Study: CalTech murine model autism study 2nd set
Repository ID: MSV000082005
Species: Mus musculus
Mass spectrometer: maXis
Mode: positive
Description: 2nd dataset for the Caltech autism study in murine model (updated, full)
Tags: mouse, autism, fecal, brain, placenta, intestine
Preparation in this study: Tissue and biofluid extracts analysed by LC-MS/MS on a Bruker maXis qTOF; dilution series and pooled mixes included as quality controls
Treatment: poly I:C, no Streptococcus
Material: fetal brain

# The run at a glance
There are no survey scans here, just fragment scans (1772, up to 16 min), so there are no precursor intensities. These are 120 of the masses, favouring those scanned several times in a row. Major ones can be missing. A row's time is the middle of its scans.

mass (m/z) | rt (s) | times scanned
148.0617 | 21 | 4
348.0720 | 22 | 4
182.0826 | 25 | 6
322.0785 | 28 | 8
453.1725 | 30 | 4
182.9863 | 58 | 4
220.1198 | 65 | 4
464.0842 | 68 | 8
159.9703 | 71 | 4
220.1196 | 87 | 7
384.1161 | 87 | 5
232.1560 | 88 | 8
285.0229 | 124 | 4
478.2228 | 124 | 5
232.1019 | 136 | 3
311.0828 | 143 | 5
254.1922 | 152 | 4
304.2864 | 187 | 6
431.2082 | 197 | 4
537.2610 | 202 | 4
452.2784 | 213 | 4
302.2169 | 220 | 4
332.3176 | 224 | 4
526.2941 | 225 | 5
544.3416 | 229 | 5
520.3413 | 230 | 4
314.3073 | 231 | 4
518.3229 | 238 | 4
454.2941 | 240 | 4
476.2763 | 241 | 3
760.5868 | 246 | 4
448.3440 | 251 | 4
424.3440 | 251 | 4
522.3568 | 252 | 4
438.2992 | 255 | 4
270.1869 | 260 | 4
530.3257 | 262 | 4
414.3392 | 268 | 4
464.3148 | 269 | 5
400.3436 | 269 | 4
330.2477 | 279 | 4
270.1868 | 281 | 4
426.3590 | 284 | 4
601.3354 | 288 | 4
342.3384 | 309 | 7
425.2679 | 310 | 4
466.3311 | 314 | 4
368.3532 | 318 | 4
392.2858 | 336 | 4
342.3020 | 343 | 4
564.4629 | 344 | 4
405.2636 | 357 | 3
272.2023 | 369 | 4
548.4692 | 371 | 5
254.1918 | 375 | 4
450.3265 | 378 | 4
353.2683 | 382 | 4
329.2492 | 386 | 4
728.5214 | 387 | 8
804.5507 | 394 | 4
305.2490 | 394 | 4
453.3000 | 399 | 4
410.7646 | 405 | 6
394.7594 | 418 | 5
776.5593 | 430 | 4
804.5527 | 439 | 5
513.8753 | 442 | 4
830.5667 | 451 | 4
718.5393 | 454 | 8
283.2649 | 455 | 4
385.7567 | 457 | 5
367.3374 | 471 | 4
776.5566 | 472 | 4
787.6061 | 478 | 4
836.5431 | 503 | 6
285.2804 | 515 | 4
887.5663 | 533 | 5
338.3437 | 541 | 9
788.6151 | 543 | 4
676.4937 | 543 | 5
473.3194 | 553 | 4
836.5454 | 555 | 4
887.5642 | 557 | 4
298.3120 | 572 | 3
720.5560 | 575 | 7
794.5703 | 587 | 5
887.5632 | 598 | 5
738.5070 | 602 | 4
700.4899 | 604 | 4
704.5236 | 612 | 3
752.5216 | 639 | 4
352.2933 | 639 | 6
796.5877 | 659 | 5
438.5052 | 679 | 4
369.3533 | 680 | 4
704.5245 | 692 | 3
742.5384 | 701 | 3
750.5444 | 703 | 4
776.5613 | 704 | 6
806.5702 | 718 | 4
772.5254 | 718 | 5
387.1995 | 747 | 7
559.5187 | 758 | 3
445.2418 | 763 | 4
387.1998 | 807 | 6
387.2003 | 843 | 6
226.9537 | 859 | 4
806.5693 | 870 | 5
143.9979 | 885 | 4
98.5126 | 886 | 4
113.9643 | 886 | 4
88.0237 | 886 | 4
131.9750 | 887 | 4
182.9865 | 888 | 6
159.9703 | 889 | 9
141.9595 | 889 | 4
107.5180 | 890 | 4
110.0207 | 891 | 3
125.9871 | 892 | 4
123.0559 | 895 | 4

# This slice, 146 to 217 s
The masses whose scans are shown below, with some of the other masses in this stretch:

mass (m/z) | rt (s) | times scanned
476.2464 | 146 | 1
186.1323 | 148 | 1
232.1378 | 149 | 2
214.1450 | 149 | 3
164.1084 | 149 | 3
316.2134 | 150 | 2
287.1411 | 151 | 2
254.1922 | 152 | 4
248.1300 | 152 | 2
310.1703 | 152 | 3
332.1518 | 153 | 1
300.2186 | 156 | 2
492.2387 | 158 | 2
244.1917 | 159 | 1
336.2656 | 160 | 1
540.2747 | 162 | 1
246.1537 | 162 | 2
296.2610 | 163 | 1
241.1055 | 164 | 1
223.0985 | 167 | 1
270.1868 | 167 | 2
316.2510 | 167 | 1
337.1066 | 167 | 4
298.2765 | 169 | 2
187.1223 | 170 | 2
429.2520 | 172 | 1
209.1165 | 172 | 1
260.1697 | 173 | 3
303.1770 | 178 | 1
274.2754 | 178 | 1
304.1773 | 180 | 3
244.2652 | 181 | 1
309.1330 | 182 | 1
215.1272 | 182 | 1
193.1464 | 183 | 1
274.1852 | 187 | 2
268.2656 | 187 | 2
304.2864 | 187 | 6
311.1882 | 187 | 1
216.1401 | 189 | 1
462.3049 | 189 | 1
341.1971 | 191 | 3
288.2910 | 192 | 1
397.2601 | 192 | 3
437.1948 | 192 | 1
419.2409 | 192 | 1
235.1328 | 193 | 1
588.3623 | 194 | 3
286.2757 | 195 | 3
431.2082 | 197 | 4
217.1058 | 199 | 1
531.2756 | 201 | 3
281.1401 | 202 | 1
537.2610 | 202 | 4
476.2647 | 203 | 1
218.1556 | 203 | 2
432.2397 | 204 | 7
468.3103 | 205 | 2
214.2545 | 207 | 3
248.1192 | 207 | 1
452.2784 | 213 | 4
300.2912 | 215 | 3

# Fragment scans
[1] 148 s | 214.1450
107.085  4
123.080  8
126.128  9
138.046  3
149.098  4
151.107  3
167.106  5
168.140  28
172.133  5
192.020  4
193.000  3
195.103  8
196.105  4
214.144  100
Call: Fragment formulas: 168.140 C10H18NO+, 126.128 C8H16N+, 123.080 C8H11O+. C11H20NO3+; most likely C11H19NO3 as [M+H]+. No structure assigned. Confidence 0.75. Likely class: Carboxylic acids and derivatives.

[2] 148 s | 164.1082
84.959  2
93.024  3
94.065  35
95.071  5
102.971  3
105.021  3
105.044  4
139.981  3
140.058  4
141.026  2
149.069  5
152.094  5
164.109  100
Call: Ion formula probably C10H14NO+. Confidence 0.60.
Possible structures for C10H13NO [M+H]+ (probability): 2-methyl-N-phenylpropanamide, CC(C)C(=O)Nc1ccccc1, p=34%; N-(2-ethylphenyl)acetamide, CCc1ccccc1NC(C)=O, p=4%; none of these, p=62%

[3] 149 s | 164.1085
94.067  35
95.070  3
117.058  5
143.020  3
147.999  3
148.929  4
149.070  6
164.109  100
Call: Ion formula probably C10H14NO+. Confidence 0.51.
Possible structures for C10H13NO [M+H]+ (probability): 2-methyl-N-phenylpropanamide, CC(C)C(=O)Nc1ccccc1, p=27%; N-(2-ethylphenyl)acetamide, CCc1ccccc1NC(C)=O, p=3%; none of these, p=70%

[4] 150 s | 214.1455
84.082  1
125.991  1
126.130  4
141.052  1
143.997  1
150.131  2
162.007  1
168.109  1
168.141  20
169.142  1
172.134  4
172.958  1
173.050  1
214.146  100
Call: Ion formula probably C11H20NO3+. A better scan would help confirm this.

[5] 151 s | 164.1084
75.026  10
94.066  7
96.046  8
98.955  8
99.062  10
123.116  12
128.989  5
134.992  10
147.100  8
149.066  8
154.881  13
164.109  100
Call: Ion formula probably C10H14NO+. A better scan would help confirm this.

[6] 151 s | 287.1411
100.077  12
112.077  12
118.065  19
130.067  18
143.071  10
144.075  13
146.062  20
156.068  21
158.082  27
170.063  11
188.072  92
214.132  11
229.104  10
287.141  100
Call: Assigned ions: 188.072 C11H10NO2+, 158.082 C7H12NO3+, 156.068 C7H10NO3+, 146.062 C9H8NO+. C16H19N2O3+; most likely C16H18N2O3 as [M+H]+. No structure assigned. Confidence 0.81.
Possible structures for C16H18N2O3 [M+H]+ (probability): CC(=O)C=C(C)NC(Cc1c[nH]c2ccccc12)C(=O)O, p=21%; 3-(1H-indol-3-yl)-2-(pent-4-enoylamino)propanoic acid, C=CCCC(=O)NC(Cc1c[nH]c2ccccc12)C(=O)O, p=20%; none of these, p=59%

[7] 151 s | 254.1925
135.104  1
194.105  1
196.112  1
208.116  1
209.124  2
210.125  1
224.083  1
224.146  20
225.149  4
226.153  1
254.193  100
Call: Ion formula probably C18H24N+. A better scan would help confirm this. Confidence 0.78.

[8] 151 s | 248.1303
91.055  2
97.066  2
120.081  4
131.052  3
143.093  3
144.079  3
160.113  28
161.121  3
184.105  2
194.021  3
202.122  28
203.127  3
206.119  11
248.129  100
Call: Assigned product ions: 206.119 C12H16NO2+, 202.122 C13H16NO+, 160.113 C11H14N+, 120.081 C8H10N+. Ion formula probably C14H18NO3+. Confidence 0.59. Likely class: Carboxylic acids and derivatives.
Possible structures for C14H17NO3 [M+H]+ (probability): 2-(4-oxopent-2-en-2-ylamino)-3-phenylpropanoic acid, CC(=O)C=C(C)NC(Cc1ccccc1)C(=O)O, p=10%; none of these, p=90%

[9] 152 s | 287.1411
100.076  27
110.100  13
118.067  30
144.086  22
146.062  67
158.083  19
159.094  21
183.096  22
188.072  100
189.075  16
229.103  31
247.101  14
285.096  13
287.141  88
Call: Peaks explained: 188.072 C11H10NO2+, 146.062 C9H8NO+. Ion formula probably C16H19N2O3+. Confidence 0.57. Likely class: Carboxylic acids and derivatives.
Possible structures for C16H18N2O3 [M+H]+ (probability): CC(=O)C=C(C)NC(Cc1c[nH]c2ccccc12)C(=O)O, p=31%; 3-(1H-indol-3-yl)-2-(pent-4-enoylamino)propanoic acid, C=CCCC(=O)NC(Cc1c[nH]c2ccccc12)C(=O)O, p=13%; none of these, p=56%

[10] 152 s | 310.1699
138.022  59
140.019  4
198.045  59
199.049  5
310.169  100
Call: Candidate ion formulas, none certain: C13H28NO5S+ 0.47.

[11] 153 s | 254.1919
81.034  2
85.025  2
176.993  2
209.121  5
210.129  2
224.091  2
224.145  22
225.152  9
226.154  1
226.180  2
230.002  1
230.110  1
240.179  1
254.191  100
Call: Assigned ions: 224.145 C16H18N+, 210.129 C15H16N+. Ion formula probably C18H24N+. Confidence 0.81.

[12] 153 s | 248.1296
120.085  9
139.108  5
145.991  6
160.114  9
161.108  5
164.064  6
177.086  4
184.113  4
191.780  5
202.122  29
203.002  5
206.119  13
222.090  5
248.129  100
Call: Assigned product ions: 206.119 C12H16NO2+, 202.122 C13H16NO+, 160.114 C11H14N+. Ion formula probably C14H18NO3+. Confidence 0.59.

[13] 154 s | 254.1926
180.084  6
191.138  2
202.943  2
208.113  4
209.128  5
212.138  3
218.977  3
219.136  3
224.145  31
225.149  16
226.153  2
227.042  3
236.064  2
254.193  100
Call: Ion formula probably C18H24N+. A better scan would help confirm this.

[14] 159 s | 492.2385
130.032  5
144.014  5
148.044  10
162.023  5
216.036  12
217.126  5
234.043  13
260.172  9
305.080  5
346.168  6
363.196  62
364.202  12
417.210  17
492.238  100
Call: C21H38N3O8S+; most likely C21H37N3O8S as [M+H]+. No structure assigned. Confidence 0.88. Likely class: Carboxylic acids and derivatives. A better scan would help confirm this.

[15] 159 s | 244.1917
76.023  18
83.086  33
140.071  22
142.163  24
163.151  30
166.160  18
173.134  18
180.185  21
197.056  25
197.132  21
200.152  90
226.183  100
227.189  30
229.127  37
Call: Fragment formulas: 226.183 C13H24NO2+, 166.160 C11H20N+, 163.151 C12H19+, 83.086 C6H11+. Composition C13H26NO3+; not identified further.

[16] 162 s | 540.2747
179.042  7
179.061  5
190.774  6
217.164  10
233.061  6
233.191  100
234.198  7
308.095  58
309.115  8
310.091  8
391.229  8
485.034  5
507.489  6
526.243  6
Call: Ion formula probably C26H42N3O7S+. Confidence 0.76. Likely class: Carboxylic acids and derivatives. A better scan would help confirm this.

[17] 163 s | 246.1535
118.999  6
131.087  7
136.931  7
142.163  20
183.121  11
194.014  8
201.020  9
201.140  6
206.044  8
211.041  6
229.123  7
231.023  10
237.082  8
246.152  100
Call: Ion formula probably C12H24NO2S+. A better scan would help confirm this.

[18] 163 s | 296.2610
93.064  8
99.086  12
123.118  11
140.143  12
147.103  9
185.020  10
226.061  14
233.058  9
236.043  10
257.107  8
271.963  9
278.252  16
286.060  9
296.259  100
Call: Fragment formulas: 278.252 C18H32NO+, 140.143 C9H18N+, 123.118 C9H15+. Ion formula probably C18H34NO2+.

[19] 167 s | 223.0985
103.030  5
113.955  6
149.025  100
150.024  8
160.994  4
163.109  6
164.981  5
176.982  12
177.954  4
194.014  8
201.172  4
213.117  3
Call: C12H15O4+; most likely C12H14O4 as [M+H]+. No structure assigned. Confidence 0.76.
Possible structures for C12H14O4 [M+H]+ (probability): Monobutyl phthalate, CCCCOC(=O)c1ccccc1C(=O)O, p=39%; Diethyl phthalate, CCOC(=O)c1ccccc1C(=O)OCC, p=19%; none of these, p=42%

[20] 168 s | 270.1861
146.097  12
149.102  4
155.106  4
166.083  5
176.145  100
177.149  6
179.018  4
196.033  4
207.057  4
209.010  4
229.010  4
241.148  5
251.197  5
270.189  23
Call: C18H24NO+; most likely C18H23NO as [M+H]+. No structure assigned. A better scan would help confirm this. Confidence 0.75.

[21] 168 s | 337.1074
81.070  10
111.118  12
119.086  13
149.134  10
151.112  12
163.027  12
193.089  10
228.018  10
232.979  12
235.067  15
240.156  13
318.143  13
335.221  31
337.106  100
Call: Composition C18H18NaO5+; not identified further. Another ion of the same compound would help confirm this.

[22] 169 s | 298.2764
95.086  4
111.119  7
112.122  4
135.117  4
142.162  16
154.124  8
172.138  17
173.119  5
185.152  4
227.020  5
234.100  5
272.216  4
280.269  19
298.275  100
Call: Assigned product ions: 280.269 C18H34NO+, 154.124 C9H16NO+. Ion formula probably C18H36NO2+.

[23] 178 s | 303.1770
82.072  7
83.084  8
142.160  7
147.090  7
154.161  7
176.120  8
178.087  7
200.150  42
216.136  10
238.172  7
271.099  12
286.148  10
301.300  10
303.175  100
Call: Low-mass fragments fit 154.161 C10H20N+, 142.160 C9H20N+, 83.084 C6H11+.

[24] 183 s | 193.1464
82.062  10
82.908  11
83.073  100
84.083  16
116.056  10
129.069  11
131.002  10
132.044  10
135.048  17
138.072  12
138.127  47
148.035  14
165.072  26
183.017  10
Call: Low-mass fragments fit 84.083 C5H10N+. Possible markers: 84.083 (lysine or pipecolate immonium).

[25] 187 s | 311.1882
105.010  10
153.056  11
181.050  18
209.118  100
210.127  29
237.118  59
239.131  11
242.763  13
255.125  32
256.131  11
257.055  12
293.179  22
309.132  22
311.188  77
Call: C17H27O5+; most likely C17H26O5 as [M+H]+. No structure assigned. A better scan would help confirm this. Confidence 0.74.

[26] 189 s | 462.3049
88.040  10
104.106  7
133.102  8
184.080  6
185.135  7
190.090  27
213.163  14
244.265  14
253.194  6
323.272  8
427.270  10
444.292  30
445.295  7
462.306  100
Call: Fragment formulas: 444.292 C27H42NO2S+, 244.265 C15H34NO+, 190.090 C8H16NO2S+. Ion formula probably C27H44NO3S+. Confidence 0.58.
Possible structures for C27H43NO3S [M+H]+ (probability): CC(=O)C1CCC2C3CCC4CC(O)C(N5CCSC(C)(C)C5)CC4(C)C3C(=O)CC12C, p=31%; none of these, p=69%

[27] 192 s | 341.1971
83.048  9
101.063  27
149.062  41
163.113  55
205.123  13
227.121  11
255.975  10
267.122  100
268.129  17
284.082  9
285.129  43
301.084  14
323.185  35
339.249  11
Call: C18H29O6+; most likely C18H28O6 as [M+H]+. No structure assigned. A better scan would help confirm this. Confidence 0.93.
Possible structures for C18H28O6 [M+H]+ (probability): CC(C)(C)c1cc(CCC(=O)OCC(CO)(CO)CO)ccc1O (in silico), p=19%; none of these, p=81%

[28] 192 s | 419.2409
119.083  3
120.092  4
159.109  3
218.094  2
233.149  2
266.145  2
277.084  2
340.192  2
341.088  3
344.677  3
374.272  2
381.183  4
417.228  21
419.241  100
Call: Composition C22H36NaO6+; not identified further. Another ion of the same compound would help confirm this.

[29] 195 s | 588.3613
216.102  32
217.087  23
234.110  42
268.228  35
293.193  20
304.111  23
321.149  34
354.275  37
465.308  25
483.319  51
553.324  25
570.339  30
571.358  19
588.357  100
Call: C27H50N5O9+; most likely C27H49N5O9 as [M+H]+. No structure assigned. Confidence 0.92. Likely class: Polypeptides. A better scan would help confirm this.

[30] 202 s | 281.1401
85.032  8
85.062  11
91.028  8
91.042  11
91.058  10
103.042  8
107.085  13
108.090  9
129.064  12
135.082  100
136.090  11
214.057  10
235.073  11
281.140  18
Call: Composition C15H21O5+; not identified further. A better scan would help confirm this. Confidence 0.97.
Possible structures for C15H22O6 [M+H-H2O]+ (probability): Cc1ccc(C2OC(CO)C(O)C(C(O)CO)O2)cc1C, p=9%; Cc1ccc(C2OCC(O)C(C(O)C(O)CO)O2)cc1C, p=5%; none of these, p=86%

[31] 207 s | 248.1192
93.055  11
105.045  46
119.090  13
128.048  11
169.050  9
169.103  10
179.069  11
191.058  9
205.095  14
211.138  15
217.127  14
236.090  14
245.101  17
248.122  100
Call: Ion formula probably C16H14N3+.

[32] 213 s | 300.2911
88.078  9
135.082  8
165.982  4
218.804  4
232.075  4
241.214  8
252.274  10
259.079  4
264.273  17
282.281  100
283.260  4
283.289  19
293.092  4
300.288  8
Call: Assigned ions: 282.281 C18H36NO+, 264.273 C18H34N+, 88.078 C4H10NO+. C18H38NO2+; most likely C18H37NO2 as [M+H]+. No structure assigned. Confidence 0.81.

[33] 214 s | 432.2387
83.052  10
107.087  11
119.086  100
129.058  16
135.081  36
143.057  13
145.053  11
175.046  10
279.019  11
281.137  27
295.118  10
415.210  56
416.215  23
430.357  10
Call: Ion formula probably C24H34NO6+. Confidence 0.79.

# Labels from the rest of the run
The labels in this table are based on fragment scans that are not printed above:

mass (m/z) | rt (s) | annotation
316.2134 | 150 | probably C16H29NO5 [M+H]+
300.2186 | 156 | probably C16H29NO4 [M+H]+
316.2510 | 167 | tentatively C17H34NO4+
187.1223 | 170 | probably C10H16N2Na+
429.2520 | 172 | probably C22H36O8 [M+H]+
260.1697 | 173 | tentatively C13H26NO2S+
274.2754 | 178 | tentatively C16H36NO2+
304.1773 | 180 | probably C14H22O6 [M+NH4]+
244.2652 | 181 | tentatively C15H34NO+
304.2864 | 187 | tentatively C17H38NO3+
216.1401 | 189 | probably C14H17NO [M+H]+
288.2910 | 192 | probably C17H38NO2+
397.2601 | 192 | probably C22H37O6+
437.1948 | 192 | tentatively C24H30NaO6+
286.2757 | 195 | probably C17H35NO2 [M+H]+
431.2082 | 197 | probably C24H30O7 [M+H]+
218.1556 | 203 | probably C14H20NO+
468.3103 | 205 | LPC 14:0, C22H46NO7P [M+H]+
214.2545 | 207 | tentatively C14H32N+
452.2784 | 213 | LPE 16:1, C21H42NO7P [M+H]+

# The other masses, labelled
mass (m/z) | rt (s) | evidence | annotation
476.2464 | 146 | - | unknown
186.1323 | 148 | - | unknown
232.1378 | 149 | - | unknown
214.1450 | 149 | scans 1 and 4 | probably C11H19NO3 [M+H]+
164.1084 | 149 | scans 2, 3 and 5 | tentatively C10H14NO+
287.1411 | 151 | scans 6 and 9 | probably C16H18N2O3 [M+H]+
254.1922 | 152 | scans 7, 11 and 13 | tentatively C18H24N+
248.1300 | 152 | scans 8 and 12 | tentatively C14H18NO3+
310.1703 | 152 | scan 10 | unknown
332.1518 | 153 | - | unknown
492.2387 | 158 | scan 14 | probably C21H37N3O8S [M+H]+
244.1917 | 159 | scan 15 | probably C13H26NO3+
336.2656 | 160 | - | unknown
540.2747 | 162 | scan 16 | tentatively C26H42N3O7S+
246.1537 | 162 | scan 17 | tentatively C12H24NO2S+
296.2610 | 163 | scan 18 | tentatively C18H34NO2+
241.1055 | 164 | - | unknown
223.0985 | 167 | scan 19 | probably C12H14O4 [M+H]+
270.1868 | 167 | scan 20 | probably C18H23NO [M+H]+
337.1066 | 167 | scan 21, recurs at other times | probably C18H18NaO5+ (perhaps background, or a peak's tail)
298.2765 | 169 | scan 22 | tentatively C18H36NO2+
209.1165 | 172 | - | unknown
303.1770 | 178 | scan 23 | unknown
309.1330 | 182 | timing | probably [M+Na]+ of the molecule that gives 304.1773 (C14H22O6)
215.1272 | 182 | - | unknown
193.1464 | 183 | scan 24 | unknown
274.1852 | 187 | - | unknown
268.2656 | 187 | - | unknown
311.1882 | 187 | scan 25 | probably C17H26O5 [M+H]+
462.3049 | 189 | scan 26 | tentatively C27H44NO3S+
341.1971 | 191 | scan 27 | probably C18H28O6 [M+H]+
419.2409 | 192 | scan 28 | probably C22H36NaO6+
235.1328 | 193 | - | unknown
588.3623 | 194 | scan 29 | probably C27H49N5O9 [M+H]+
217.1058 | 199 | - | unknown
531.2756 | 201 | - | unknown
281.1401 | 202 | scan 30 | probably C15H21O5+
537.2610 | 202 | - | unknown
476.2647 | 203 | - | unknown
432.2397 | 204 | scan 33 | tentatively C24H34NO6+
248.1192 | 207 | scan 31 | tentatively C16H14N3+
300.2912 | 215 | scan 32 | probably C18H37NO2 [M+H]+

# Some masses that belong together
- At 180 s, 2 masses probably come from one molecule, C14H22O6: 304.1773 [M+NH4]+ and 309.1330 [M+Na]+.